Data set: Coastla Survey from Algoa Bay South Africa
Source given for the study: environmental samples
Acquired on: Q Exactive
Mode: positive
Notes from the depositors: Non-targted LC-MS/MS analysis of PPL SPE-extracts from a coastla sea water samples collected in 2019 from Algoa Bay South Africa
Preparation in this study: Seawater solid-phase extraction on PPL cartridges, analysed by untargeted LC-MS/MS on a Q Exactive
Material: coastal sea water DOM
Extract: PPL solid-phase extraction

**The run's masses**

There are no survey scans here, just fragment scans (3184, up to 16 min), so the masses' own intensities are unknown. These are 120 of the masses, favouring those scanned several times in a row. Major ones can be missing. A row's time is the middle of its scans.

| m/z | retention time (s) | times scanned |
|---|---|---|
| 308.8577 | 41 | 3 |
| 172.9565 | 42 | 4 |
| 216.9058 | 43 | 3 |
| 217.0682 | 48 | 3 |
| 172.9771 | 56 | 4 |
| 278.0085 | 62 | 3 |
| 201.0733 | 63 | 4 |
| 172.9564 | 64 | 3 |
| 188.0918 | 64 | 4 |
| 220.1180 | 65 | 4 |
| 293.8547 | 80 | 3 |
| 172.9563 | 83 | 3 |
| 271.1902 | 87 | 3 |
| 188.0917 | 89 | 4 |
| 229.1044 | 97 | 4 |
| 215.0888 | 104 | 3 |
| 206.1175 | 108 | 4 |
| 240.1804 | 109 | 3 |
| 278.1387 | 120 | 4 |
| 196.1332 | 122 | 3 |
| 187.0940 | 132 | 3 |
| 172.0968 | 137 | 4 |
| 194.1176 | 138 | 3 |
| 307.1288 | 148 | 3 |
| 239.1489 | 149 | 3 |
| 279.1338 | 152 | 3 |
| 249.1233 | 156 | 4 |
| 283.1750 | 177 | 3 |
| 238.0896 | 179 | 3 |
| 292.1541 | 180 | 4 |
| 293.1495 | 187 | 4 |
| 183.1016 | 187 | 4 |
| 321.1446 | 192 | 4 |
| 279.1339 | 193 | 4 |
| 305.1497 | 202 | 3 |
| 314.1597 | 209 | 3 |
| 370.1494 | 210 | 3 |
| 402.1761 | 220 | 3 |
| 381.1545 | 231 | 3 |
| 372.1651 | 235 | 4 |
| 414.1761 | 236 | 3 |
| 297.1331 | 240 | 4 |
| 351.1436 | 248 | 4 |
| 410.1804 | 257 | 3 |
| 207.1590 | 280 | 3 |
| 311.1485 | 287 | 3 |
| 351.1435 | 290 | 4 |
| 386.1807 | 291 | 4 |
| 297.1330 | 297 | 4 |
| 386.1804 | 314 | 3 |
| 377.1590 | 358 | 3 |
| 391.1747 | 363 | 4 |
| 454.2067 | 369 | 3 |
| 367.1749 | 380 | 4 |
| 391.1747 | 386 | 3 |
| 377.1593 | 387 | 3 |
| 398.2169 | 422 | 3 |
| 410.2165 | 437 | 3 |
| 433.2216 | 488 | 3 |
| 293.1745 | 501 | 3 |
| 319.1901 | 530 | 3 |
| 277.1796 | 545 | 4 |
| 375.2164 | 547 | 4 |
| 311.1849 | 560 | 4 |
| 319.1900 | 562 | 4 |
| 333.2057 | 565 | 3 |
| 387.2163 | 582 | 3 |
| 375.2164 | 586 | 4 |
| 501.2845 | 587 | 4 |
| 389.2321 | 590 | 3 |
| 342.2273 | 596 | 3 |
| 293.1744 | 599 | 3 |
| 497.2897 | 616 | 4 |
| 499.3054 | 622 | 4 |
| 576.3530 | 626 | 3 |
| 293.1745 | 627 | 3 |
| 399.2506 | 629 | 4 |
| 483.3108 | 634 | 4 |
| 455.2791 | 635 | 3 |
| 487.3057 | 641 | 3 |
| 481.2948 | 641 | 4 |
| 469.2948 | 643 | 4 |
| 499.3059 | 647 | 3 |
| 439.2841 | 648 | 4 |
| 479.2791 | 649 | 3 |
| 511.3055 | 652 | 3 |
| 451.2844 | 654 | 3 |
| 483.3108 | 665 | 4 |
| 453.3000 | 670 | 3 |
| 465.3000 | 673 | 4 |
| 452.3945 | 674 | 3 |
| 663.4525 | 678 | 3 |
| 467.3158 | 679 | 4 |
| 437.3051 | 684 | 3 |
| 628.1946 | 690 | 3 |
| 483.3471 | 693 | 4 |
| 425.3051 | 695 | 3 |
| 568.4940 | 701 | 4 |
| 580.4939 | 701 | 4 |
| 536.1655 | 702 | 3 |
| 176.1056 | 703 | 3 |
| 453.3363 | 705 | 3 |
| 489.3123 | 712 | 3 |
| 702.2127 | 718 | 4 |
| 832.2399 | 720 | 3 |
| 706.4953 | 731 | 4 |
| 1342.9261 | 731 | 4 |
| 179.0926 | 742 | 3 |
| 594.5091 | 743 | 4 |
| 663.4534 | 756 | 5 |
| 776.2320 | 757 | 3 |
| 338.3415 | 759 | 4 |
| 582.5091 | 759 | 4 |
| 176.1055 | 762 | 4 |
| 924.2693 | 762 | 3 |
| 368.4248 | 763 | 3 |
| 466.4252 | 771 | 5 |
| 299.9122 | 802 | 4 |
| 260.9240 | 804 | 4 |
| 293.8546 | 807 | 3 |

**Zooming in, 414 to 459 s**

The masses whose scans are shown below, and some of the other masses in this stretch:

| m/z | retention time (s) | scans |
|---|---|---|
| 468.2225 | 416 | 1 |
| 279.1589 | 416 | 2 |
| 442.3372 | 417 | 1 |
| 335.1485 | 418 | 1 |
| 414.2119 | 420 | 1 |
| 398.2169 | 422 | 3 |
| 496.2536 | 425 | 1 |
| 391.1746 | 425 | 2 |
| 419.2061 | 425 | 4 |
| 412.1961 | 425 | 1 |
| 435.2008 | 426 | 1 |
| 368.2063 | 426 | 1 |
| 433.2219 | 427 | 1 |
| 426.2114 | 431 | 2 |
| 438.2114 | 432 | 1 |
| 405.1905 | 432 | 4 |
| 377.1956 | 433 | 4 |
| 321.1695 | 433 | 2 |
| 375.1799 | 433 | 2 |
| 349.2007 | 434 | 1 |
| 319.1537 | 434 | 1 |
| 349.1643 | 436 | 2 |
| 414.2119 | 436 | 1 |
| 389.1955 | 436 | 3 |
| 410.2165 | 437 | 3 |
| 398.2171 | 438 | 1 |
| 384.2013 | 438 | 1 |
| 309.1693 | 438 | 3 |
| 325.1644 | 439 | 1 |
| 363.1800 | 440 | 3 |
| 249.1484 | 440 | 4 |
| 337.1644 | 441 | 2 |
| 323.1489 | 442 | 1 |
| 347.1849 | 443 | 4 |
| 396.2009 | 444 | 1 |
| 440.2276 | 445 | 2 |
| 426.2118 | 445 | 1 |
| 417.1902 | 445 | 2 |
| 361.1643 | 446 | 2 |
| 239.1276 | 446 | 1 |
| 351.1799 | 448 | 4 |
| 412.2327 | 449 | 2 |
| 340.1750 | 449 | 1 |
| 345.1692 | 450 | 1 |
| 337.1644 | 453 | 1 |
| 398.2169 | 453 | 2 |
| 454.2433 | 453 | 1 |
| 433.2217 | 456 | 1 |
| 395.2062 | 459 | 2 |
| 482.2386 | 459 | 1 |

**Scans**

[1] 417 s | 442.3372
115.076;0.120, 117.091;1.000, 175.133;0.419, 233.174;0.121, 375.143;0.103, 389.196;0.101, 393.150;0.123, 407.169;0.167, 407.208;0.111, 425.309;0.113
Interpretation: Tentatively PPG (7), CC(O)COC(C)COC(C)COC(C)COC(C)COC(C)COC(C)CO (C21H44O8, [M+NH4]+). A better scan would help confirm this.
Possible structures for C21H44O8 [M+NH4]+ (probability):
- PPG (7), CC(O)COC(C)COC(C)COC(C)COC(C)COC(C)COC(C)CO: 60%
- other: 40%
Fragment ions:
- m/z 115.076 C6H11O2+
- m/z 117.091 C6H13O2+
- m/z 175.133 C9H19O3+
- m/z 233.174 C12H25O4+

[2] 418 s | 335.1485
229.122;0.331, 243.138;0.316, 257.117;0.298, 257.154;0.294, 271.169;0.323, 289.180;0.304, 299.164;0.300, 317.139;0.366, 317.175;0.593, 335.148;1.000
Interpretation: Ion C18H23O6+, likely [M+H]+ of C18H22O6; structure open.
Fragment ions:
- m/z 229.122 C15H17O2+
- m/z 243.138 C16H19O2+ (C2H4O4 lost)
- m/z 257.117 C16H17O3+ (C2H6O3 lost)
- m/z 257.154 C17H21O2+ (CH2O4 lost)
- m/z 317.139 C18H21O5+ (H2O lost)
- m/z 335.148 precursor

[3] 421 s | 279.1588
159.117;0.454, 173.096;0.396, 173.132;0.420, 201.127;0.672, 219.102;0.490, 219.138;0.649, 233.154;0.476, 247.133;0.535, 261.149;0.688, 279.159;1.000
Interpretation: Ion C16H23O4+, likely [M+H]+ of C16H22O4; structure open.
Fragment ions:
- m/z 173.132 C13H17+
- m/z 201.127 C14H17O+ (C2H6O3 lost)
- m/z 219.102 C13H15O3+ (C3H8O lost)
- m/z 219.138 C14H19O2+ (C2H4O2 lost)
- m/z 233.154 C15H21O2+ (CH2O2 lost)
- m/z 247.133 C15H19O3+ (CH4O lost)
- m/z 261.149 C16H21O3+ (H2O lost)
- m/z 279.159 precursor

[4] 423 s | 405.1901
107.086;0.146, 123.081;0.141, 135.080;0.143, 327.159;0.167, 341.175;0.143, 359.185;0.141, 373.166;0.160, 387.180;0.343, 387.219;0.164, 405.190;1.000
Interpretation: Ion C22H29O7+, likely [M+H]+ of C22H28O7; structure open. Class: Prenol lipids.
Fragment ions:
- m/z 107.086 C8H11+
- m/z 327.159 C20H23O4+ (C2H6O3 lost)
- m/z 341.175 C21H25O4+ (CH2O2 + H2O lost)
- m/z 359.185 C21H27O5+ (CH2O2 lost)
- m/z 373.166 C21H25O6+ (CH4O lost)
- m/z 387.180 C22H27O6+ (H2O lost)
- m/z 405.190 precursor

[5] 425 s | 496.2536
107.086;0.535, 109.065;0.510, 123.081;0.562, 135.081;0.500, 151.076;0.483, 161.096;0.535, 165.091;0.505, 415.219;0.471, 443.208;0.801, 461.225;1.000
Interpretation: Ion C25H38NO9+, likely [M+NH4]+ of C25H34O9; structure open.
Fragment ions:
- m/z 107.086 C8H11+
- m/z 109.065 C7H9O+
- m/z 151.076 C9H11O2+
- m/z 165.091 C10H13O2+
- m/z 443.208 C25H31O7+ (2 H2O + NH3 lost)

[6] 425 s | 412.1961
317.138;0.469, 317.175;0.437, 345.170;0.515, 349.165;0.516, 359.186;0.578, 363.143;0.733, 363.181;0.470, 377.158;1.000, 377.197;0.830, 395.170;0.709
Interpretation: Ion C20H30NO8+, likely [M+NH4]+ of C20H26O8; structure open.
Fragment ions:
- m/z 317.138 C18H21O5+
- m/z 317.175 C19H25O4+ (CH5NO4 lost)
- m/z 349.165 C19H25O6+ (CH5NO2 lost)
- m/z 363.143 C19H23O7+
- m/z 395.170 C20H27O8+ (NH3 lost)

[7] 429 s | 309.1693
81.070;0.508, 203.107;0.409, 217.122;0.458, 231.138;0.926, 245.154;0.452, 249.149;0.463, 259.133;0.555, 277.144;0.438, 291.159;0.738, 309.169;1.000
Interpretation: Composition C17H25O5+; not identified further.
Fragment ions:
- m/z 81.070 C6H9+
- m/z 203.107 C13H15O2+
- m/z 217.122 C14H17O2+ (C3H8O3 lost)
- m/z 231.138 C15H19O2+ (C2H6O3 lost)
- m/z 245.154 C16H21O2+ (CH2O2 + H2O lost)
- m/z 249.149 C15H21O3+ (C2H4O2 lost)
- m/z 259.133 C16H19O3+
- m/z 277.144 C16H21O4+ (CH4O lost)
- m/z 291.159 C17H23O4+ (H2O lost)
- m/z 309.169 precursor

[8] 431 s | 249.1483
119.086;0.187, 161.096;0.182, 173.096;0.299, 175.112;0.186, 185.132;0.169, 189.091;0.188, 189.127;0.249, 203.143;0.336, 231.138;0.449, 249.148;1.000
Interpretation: Composition C15H21O3+; not identified further. Class: Prenol lipids.
Fragment ions:
- m/z 119.086 C9H11+
- m/z 185.132 C14H17+ (CH2O2 + H2O lost)
- m/z 189.091 C12H13O2+ (C3H8O lost)
- m/z 189.127 C13H17O+ (C2H4O2 lost)
- m/z 203.143 C14H19O+ (CH2O2 lost)
- m/z 231.138 C15H19O2+ (H2O lost)
- m/z 249.148 precursor

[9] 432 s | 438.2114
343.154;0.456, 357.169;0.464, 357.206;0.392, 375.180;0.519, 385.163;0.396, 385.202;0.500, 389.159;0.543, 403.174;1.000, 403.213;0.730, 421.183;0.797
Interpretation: Ion C22H32NO8+, likely [M+NH4]+ of C22H28O8; structure open.
Fragment ions:
- m/z 343.154 C20H23O5+
- m/z 357.169 C21H25O5+
- m/z 375.180 C21H27O6+ (CH5NO2 lost)
- m/z 389.159 C21H25O7+

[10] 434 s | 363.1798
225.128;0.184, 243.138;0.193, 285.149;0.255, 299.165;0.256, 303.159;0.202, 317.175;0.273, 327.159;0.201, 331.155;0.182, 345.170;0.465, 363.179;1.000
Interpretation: Composition C20H27O6+; not identified further.
Fragment ions:
- m/z 225.128 C16H17O+
- m/z 243.138 C16H19O2+
- m/z 285.149 C18H21O3+ (C2H6O3 lost)
- m/z 299.165 C19H23O3+ (CH2O2 + H2O lost)
- m/z 303.159 C18H23O4+ (C2H4O2 lost)
- m/z 317.175 C19H25O4+ (CH2O2 lost)
- m/z 327.159 C20H23O4+ (2 H2O lost)
- m/z 331.155 C19H23O5+ (CH4O lost)
- m/z 345.170 C20H25O5+ (H2O lost)
- m/z 363.179 precursor

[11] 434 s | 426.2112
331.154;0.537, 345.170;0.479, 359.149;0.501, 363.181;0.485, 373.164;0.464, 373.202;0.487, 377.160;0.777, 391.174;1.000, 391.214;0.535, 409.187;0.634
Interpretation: Ion C21H32NO8+, likely [M+NH4]+ of C21H28O8; structure open.
Fragment ions:
- m/z 331.154 C19H23O5+
- m/z 345.170 C20H25O5+
- m/z 359.149 C20H23O6+
- m/z 363.181 C20H27O6+ (CH5NO2 lost)
- m/z 373.164 C21H25O6+ (2 H2O + NH3 lost)
- m/z 377.160 C20H25O7+
- m/z 409.187 C21H29O8+ (NH3 lost)

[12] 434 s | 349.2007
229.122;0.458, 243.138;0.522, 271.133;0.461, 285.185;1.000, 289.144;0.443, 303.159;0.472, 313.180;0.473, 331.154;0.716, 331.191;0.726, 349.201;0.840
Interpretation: Ion C20H29O5+, likely [M+H]+ of C20H28O5; structure open.
Possible structures for C20H28O5 [M+H]+ (probability):
- Tricholomalide A, C=C1COC2C3C(=O)CC(C(C)C)C3(C)CC3OC(=O)CC3(C)C12O: 7%
- CC(C)C12C=C3C(O)CC4C5(C)CCC(OC5=O)C4(C)C3(CC1)OO2: 6%
- other: 87%
Fragment ions:
- m/z 229.122 C15H17O2+
- m/z 243.138 C16H19O2+
- m/z 271.133 C17H19O3+
- m/z 285.185 C19H25O2+ (CH2O2 + H2O lost)
- m/z 289.144 C17H21O4+ (C3H8O lost)
- m/z 303.159 C18H23O4+ (C2H6O lost)
- m/z 313.180 C20H25O3+ (2 H2O lost)
- m/z 331.191 C20H27O4+ (H2O lost)
- m/z 349.201 precursor

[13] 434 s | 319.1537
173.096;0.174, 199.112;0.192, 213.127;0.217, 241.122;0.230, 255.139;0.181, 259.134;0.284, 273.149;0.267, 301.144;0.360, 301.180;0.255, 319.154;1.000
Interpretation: Composition C18H23O5+; not identified further.
Fragment ions:
- m/z 199.112 C14H15O+
- m/z 213.127 C15H17O+
- m/z 241.122 C16H17O2+ (C2H6O3 lost)
- m/z 255.139 C17H19O2+ (CH2O2 + H2O lost)
- m/z 259.134 C16H19O3+ (C2H4O2 lost)
- m/z 273.149 C17H21O3+ (CH2O2 lost)
- m/z 301.144 C18H21O4+ (H2O lost)
- m/z 319.154 precursor

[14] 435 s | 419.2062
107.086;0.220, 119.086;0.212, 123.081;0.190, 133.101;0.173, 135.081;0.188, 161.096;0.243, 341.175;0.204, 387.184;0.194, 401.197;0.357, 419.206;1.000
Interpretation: Composition C23H31O7+; not identified further.
Fragment ions:
- m/z 107.086 C8H11+
- m/z 119.086 C9H11+
- m/z 341.175 C21H25O4+ (C2H6O3 lost)
- m/z 401.197 C23H29O6+ (H2O lost)
- m/z 419.206 precursor

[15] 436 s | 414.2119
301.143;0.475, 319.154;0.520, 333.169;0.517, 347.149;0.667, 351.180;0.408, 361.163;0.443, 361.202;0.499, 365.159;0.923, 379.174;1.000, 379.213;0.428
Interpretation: Ion C20H32NO8+, likely [M+NH4]+ of C20H28O8; structure open.
Fragment ions:
- m/z 301.143 C18H21O4+
- m/z 319.154 C18H23O5+
- m/z 333.169 C19H25O5+
- m/z 347.149 C19H23O6+
- m/z 351.180 C19H27O6+ (CH5NO2 lost)
- m/z 365.159 C19H25O7+

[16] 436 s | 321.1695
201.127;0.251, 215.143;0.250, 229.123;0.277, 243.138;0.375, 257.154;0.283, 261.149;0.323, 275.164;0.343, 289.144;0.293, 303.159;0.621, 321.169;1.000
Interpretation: Composition C18H25O5+; not identified further.
Fragment ions:
- m/z 201.127 C14H17O+
- m/z 215.143 C15H19O+
- m/z 229.123 C15H17O2+ (C3H8O3 lost)
- m/z 243.138 C16H19O2+ (C2H6O3 lost)
- m/z 257.154 C17H21O2+ (CH2O2 + H2O lost)
- m/z 261.149 C16H21O3+ (C2H4O2 lost)
- m/z 275.164 C17H23O3+ (CH2O2 lost)
- m/z 289.144 C17H21O4+ (CH4O lost)
- m/z 303.159 C18H23O4+ (H2O lost)
- m/z 321.169 precursor

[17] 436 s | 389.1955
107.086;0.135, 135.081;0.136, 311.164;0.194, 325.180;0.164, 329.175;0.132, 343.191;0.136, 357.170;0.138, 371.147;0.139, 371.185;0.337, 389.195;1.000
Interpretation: Composition C22H29O6+; not identified further.
Fragment ions:
- m/z 107.086 C8H11+
- m/z 311.164 C20H23O3+ (C2H6O3 lost)
- m/z 325.180 C21H25O3+ (CH2O2 + H2O lost)
- m/z 329.175 C20H25O4+ (C2H4O2 lost)
- m/z 343.191 C21H27O4+ (CH2O2 lost)
- m/z 357.170 C21H25O5+ (CH4O lost)
- m/z 371.185 C22H27O5+ (H2O lost)
- m/z 389.195 precursor

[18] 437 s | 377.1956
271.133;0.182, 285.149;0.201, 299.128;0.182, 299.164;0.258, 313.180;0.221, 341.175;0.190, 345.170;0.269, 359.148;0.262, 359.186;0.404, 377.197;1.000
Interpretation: Ion C21H29O6+, likely [M+H]+ of C21H28O6; structure open. Class: Prenol lipids.
Fragment ions:
- m/z 271.133 C17H19O3+
- m/z 285.149 C18H21O3+ (C3H8O3 lost)
- m/z 299.128 C18H19O4+
- m/z 299.164 C19H23O3+ (C2H6O3 lost)
- m/z 313.180 C20H25O3+ (CH2O2 + H2O lost)
- m/z 341.175 C21H25O4+ (2 H2O lost)
- m/z 345.170 C20H25O5+ (CH4O lost)
- m/z 359.186 C21H27O5+ (H2O lost)
- m/z 377.197 precursor

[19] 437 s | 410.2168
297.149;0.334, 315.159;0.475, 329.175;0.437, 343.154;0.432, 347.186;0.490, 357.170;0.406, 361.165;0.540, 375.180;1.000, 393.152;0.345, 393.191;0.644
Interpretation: Ion C21H32NO7+, likely [M+NH4]+ of C21H28O7; structure open.
Fragment ions:
- m/z 297.149 C19H21O3+
- m/z 315.159 C19H23O4+
- m/z 329.175 C20H25O4+
- m/z 343.154 C20H23O5+
- m/z 347.186 C20H27O5+ (CH5NO2 lost)
- m/z 357.170 C21H25O5+ (2 H2O + NH3 lost)
- m/z 361.165 C20H25O6+
- m/z 375.180 C21H27O6+ (H2O + NH3 lost)
- m/z 393.191 C21H29O7+ (NH3 lost)

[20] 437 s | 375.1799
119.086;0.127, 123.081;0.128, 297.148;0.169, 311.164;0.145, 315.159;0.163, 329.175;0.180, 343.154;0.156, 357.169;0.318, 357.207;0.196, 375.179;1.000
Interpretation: Composition C21H27O6+; not identified further.
Fragment ions:
- m/z 119.086 C9H11+
- m/z 297.148 C19H21O3+ (C2H6O3 lost)
- m/z 311.164 C20H23O3+ (CH2O2 + H2O lost)
- m/z 315.159 C19H23O4+ (C2H4O2 lost)
- m/z 329.175 C20H25O4+ (CH2O2 lost)
- m/z 343.154 C20H23O5+ (CH4O lost)
- m/z 375.179 precursor

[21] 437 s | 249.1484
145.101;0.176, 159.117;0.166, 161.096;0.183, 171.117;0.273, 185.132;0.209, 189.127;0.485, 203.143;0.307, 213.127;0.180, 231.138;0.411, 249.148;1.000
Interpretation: Composition C15H21O3+; not identified further. Class: Prenol lipids.
Fragment ions:
- m/z 171.117 C13H15+ (C2H6O3 lost)
- m/z 185.132 C14H17+ (CH2O2 + H2O lost)
- m/z 189.127 C13H17O+ (C2H4O2 lost)
- m/z 203.143 C14H19O+ (CH2O2 lost)
- m/z 213.127 C15H17O+ (2 H2O lost)
- m/z 231.138 C15H19O2+ (H2O lost)
- m/z 249.148 precursor

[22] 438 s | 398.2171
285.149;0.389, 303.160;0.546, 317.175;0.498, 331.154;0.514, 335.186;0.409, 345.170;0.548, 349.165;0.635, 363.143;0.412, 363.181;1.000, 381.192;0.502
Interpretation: Ion C20H32NO7+, likely [M+NH4]+ of C20H28O7; structure open.
Fragment ions:
- m/z 285.149 C18H21O3+
- m/z 303.160 C18H23O4+
- m/z 317.175 C19H25O4+
- m/z 331.154 C19H23O5+
- m/z 335.186 C19H27O5+ (CH5NO2 lost)
- m/z 345.170 C20H25O5+ (2 H2O + NH3 lost)
- m/z 349.165 C19H25O6+
- m/z 363.181 C20H27O6+ (H2O + NH3 lost)
- m/z 381.192 C20H29O7+ (NH3 lost)

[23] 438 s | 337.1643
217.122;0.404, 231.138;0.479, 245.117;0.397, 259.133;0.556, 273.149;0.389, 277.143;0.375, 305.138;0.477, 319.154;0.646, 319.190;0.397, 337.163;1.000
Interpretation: Composition C18H25O6+; not identified further.
Fragment ions:
- m/z 217.122 C14H17O2+
- m/z 231.138 C15H19O2+
- m/z 245.117 C15H17O3+ (C3H8O3 lost)
- m/z 259.133 C16H19O3+ (C2H6O3 lost)
- m/z 273.149 C17H21O3+ (CH2O2 + H2O lost)
- m/z 277.143 C16H21O4+ (C2H4O2 lost)
- m/z 305.138 C17H21O5+ (CH4O lost)
- m/z 319.154 C18H23O5+ (H2O lost)
- m/z 337.163 precursor

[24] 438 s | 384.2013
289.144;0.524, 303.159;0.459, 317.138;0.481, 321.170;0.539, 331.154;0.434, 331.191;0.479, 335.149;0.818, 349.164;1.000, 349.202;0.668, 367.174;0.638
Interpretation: Ion C19H30NO7+, likely [M+NH4]+ of C19H26O7; structure open.
Fragment ions:
- m/z 289.144 C17H21O4+
- m/z 303.159 C18H23O4+
- m/z 317.138 C18H21O5+
- m/z 321.170 C18H25O5+ (CH5NO2 lost)
- m/z 331.154 C19H23O5+ (2 H2O + NH3 lost)
- m/z 335.149 C18H23O6+

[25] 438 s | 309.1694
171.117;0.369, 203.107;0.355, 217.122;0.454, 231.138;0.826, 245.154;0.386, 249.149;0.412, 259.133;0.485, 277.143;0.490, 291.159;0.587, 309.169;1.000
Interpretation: Composition C17H25O5+; not identified further.
Fragment ions:
- m/z 171.117 C13H15+
- m/z 203.107 C13H15O2+
- m/z 217.122 C14H17O2+ (C3H8O3 lost)
- m/z 231.138 C15H19O2+ (C2H6O3 lost)
- m/z 245.154 C16H21O2+ (CH2O2 + H2O lost)
- m/z 249.149 C15H21O3+ (C2H4O2 lost)
- m/z 259.133 C16H19O3+
- m/z 277.143 C16H21O4+ (CH4O lost)
- m/z 291.159 C17H23O4+ (H2O lost)
- m/z 309.169 precursor

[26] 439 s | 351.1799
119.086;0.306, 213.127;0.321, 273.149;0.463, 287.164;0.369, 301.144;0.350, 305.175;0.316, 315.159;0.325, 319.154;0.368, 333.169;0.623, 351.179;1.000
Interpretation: Composition C19H27O6+; not identified further.
Fragment ions:
- m/z 119.086 C9H11+
- m/z 213.127 C15H17O+
- m/z 273.149 C17H21O3+ (C2H6O3 lost)
- m/z 287.164 C18H23O3+ (CH2O2 + H2O lost)
- m/z 301.144 C18H21O4+
- m/z 305.175 C18H25O4+ (CH2O2 lost)
- m/z 315.159 C19H23O4+ (2 H2O lost)
- m/z 319.154 C18H23O5+ (CH4O lost)
- m/z 333.169 C19H25O5+ (H2O lost)
- m/z 351.179 precursor

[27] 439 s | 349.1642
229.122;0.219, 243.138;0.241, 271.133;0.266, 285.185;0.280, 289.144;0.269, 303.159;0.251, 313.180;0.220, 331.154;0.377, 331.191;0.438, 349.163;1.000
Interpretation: Composition C19H25O6+; not identified further.
Fragment ions:
- m/z 229.122 C15H17O2+
- m/z 243.138 C16H19O2+
- m/z 271.133 C17H19O3+ (C2H6O3 lost)
- m/z 289.144 C17H21O4+ (C2H4O2 lost)
- m/z 303.159 C18H23O4+ (CH2O2 lost)
- m/z 331.154 C19H23O5+ (H2O lost)
- m/z 349.163 precursor

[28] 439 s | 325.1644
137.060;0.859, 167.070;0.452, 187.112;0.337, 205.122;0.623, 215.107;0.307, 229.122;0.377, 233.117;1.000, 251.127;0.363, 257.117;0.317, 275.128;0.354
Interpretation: Ion C17H25O6+, likely [M+H]+ of C17H24O6; structure open.
Fragment ions:
- m/z 137.060 C8H9O2+
- m/z 167.070 C9H11O3+
- m/z 205.122 C13H17O2+
- m/z 215.107 C14H15O2+
- m/z 229.122 C15H17O2+
- m/z 233.117 C14H17O3+ (C3H8O3 lost)
- m/z 251.127 C14H19O4+ (C3H6O2 lost)
- m/z 257.117 C16H17O3+
- m/z 275.128 C16H19O4+

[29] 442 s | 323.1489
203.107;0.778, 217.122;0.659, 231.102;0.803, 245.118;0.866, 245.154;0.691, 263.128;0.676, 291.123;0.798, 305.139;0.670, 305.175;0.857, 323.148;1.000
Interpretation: Ion C17H23O6+, likely [M+H]+ of C17H22O6; structure open.
Fragment ions:
- m/z 203.107 C13H15O2+
- m/z 217.122 C14H17O2+
- m/z 231.102 C14H15O3+ (C3H8O3 lost)
- m/z 245.118 C15H17O3+ (C2H6O3 lost)
- m/z 245.154 C16H21O2+ (CH2O4 lost)
- m/z 263.128 C15H19O4+ (C2H4O2 lost)
- m/z 291.123 C16H19O5+ (CH4O lost)
- m/z 305.139 C17H21O5+ (H2O lost)
- m/z 323.148 precursor

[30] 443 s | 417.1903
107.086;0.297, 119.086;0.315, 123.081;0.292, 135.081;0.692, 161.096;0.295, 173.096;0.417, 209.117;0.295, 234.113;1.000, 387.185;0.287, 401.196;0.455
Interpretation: Ion C23H29O7+, likely [M+H]+ of C23H28O7; structure open.
Fragment ions:
- m/z 107.086 C8H11+
- m/z 119.086 C9H11+
- m/z 209.117 C12H17O3+

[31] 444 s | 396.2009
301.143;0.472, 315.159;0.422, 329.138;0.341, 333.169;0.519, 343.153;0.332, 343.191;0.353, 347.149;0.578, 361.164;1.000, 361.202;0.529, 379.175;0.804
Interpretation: Ion C20H30NO7+, likely [M+NH4]+ of C20H26O7; structure open.
Fragment ions:
- m/z 301.143 C18H21O4+
- m/z 315.159 C19H23O4+
- m/z 329.138 C19H21O5+
- m/z 333.169 C19H25O5+ (CH5NO2 lost)
- m/z 347.149 C19H23O6+
- m/z 379.175 C20H27O7+ (NH3 lost)

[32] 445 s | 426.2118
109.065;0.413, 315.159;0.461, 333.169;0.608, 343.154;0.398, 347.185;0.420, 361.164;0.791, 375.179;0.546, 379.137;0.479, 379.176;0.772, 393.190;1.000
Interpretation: Tentative composition C21H32NO8+.
Fragment ions:
- m/z 109.065 C7H9O+
- m/z 315.159 C19H23O4+
- m/z 333.169 C19H25O5+ (C2H7NO3 lost)
- m/z 343.154 C20H23O5+
- m/z 347.185 C20H27O5+ (CH5NO3 lost)
- m/z 361.164 C20H25O6+
- m/z 379.176 C20H27O7+ (CH5NO lost)

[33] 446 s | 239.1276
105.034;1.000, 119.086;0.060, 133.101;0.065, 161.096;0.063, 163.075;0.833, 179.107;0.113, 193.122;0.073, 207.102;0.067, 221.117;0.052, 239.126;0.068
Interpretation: Ion C13H19O4+, likely [M+H]+ of C13H18O4; structure open. Class: Benzene and substituted derivatives.
Fragment ions:
- m/z 105.034 C7H5O+
- m/z 119.086 C9H11+
- m/z 163.075 C10H11O2+ (C3H8O2 lost)
- m/z 179.107 C11H15O2+ (C2H4O2 lost)
- m/z 193.122 C12H17O2+ (CH2O2 lost)
- m/z 207.102 C12H15O3+ (CH4O lost)
- m/z 221.117 C13H17O3+ (H2O lost)
- m/z 239.126 precursor

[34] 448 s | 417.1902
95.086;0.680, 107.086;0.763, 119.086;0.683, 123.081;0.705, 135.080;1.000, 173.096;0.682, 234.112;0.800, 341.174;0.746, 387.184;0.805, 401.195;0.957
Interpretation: Ion C23H29O7+, likely [M+H]+ of C23H28O7; structure open.
Fragment ions:
- m/z 95.086 C7H11+
- m/z 107.086 C8H11+
- m/z 119.086 C9H11+
- m/z 341.174 C21H25O4+ (C2H4O3 lost)

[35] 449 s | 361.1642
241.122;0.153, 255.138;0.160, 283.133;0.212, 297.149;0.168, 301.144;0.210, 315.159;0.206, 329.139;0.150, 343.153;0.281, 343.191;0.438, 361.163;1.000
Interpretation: Neutral losses: H2O to 343.153, CH2O2 to 315.159, C2H4O2 to 301.144, CH2O2 + H2O to 297.149.

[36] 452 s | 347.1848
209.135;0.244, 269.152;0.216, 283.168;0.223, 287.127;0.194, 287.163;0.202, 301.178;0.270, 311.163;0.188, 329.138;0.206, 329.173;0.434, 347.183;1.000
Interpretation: Not annotated.

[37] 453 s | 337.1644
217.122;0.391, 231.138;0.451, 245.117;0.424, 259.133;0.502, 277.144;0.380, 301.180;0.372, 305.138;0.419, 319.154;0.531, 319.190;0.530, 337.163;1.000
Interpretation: Ion C18H25O6+, likely [M+H]+ of C18H24O6; structure open.
Fragment ions:
- m/z 217.122 C14H17O2+
- m/z 231.138 C15H19O2+
- m/z 245.117 C15H17O3+ (C3H8O3 lost)
- m/z 259.133 C16H19O3+ (C2H6O3 lost)
- m/z 277.144 C16H21O4+ (C2H4O2 lost)
- m/z 305.138 C17H21O5+ (CH4O lost)
- m/z 319.154 C18H23O5+ (H2O lost)
- m/z 337.163 precursor

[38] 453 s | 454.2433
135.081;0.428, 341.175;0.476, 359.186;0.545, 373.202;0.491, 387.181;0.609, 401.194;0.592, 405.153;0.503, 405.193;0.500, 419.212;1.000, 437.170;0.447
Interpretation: Ion C23H36NO8+, likely [M+NH4]+ of C23H32O8; structure open. Class: Prenol lipids.
Fragment ions:
- m/z 341.175 C21H25O4+
- m/z 359.186 C21H27O5+
- m/z 373.202 C22H29O5+
- m/z 387.181 C22H27O6+
- m/z 405.193 C22H29O7+

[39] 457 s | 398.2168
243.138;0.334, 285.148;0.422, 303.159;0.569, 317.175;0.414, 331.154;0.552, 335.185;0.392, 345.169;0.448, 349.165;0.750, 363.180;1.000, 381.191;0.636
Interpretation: Ion C20H32NO7+, likely [M+NH4]+ of C20H28O7; structure open.
Fragment ions:
- m/z 285.148 C18H21O3+
- m/z 303.159 C18H23O4+
- m/z 317.175 C19H25O4+
- m/z 331.154 C19H23O5+
- m/z 335.185 C19H27O5+ (CH5NO2 lost)
- m/z 345.169 C20H25O5+ (2 H2O + NH3 lost)
- m/z 349.165 C19H25O6+
- m/z 363.180 C20H27O6+ (H2O + NH3 lost)
- m/z 381.191 C20H29O7+ (NH3 lost)

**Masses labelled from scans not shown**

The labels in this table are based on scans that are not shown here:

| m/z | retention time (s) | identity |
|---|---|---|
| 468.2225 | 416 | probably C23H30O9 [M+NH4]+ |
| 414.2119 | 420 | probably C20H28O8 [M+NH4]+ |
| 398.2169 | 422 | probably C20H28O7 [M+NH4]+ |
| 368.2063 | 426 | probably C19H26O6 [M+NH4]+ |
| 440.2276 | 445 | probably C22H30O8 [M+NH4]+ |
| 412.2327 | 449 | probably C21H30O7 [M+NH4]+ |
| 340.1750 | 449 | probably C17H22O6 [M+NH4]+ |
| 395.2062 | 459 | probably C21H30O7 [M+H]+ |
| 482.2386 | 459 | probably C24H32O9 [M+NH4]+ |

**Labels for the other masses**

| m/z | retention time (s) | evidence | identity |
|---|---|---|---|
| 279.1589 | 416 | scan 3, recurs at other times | probably C16H22O4 [M+H]+ (perhaps background, or a peak's tail) |
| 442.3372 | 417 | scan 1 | tentatively PPG (7), C21H44O8 [M+NH4]+, usually a lab contaminant |
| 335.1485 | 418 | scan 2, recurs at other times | probably C18H22O6 [M+H]+ (perhaps background, or a peak's tail) |
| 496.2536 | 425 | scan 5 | probably C25H34O9 [M+NH4]+ |
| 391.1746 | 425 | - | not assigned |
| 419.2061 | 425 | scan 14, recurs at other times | C23H31O7+ (perhaps background, or a peak's tail) |
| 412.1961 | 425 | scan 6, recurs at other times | probably C20H26O8 [M+NH4]+ (perhaps background, or a peak's tail) |
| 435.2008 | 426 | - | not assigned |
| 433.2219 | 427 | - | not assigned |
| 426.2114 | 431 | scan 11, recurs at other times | probably C21H28O8 [M+NH4]+ (perhaps background, or a peak's tail) |
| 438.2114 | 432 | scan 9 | probably C22H28O8 [M+NH4]+ |
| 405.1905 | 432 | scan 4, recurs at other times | probably C22H28O7 [M+H]+ (perhaps background, or a peak's tail) |
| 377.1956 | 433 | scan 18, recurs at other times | probably C21H28O6 [M+H]+ (perhaps background, or a peak's tail) |
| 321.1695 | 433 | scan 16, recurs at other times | C18H25O5+ (perhaps background, or a peak's tail) |
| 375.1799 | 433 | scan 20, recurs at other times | C21H27O6+ (perhaps background, or a peak's tail) |
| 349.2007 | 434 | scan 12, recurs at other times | probably C20H28O5 [M+H]+ (perhaps background, or a peak's tail) |
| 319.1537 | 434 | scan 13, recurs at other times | C18H23O5+ (perhaps background, or a peak's tail) |
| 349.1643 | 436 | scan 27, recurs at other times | C19H25O6+ (perhaps background, or a peak's tail) |
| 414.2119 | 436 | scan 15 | probably C20H28O8 [M+NH4]+ |
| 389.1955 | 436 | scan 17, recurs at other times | C22H29O6+ (perhaps background, or a peak's tail) |
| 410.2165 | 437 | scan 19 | probably C21H28O7 [M+NH4]+ |
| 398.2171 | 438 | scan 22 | probably C20H28O7 [M+NH4]+ |
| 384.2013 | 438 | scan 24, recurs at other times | probably C19H26O7 [M+NH4]+ (perhaps background, or a peak's tail) |
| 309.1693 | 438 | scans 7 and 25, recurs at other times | C17H25O5+ (perhaps background, or a peak's tail) |
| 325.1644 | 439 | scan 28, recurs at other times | probably C17H24O6 [M+H]+ (perhaps background, or a peak's tail) |
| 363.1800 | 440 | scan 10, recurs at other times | C20H27O6+ (perhaps background, or a peak's tail) |
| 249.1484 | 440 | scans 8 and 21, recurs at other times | C15H21O3+ (perhaps background, or a peak's tail) |
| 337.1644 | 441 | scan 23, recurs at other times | C18H25O6+ (perhaps background, or a peak's tail) |
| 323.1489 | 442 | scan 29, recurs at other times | probably C17H22O6 [M+H]+ (perhaps background, or a peak's tail) |
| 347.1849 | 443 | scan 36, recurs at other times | not assigned (perhaps background, or a peak's tail) |
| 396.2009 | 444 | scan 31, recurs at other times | probably C20H26O7 [M+NH4]+ (perhaps background, or a peak's tail) |
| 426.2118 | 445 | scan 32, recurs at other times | tentatively C21H32NO8+ (perhaps background, or a peak's tail) |
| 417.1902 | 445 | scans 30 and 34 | probably C23H28O7 [M+H]+ |
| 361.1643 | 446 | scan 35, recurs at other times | not assigned (perhaps background, or a peak's tail) |
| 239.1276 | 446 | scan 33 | probably C13H18O4 [M+H]+ |
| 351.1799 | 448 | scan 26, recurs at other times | C19H27O6+ (perhaps background, or a peak's tail) |
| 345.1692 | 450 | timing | probably [M+H-2H2O]+ of the molecule that gives 398.2169 (C20H28O7) |
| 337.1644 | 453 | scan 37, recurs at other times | probably C18H24O6 [M+H]+ (perhaps background, or a peak's tail) |
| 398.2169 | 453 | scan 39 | probably C20H28O7 [M+NH4]+ |
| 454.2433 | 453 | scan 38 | probably C23H32O8 [M+NH4]+ |
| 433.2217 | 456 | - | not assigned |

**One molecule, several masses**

- At 453 s, 2 masses probably come from one molecule, C20H28O7: 398.2169 [M+NH4]+ and 345.1692 [M+H-2H2O]+.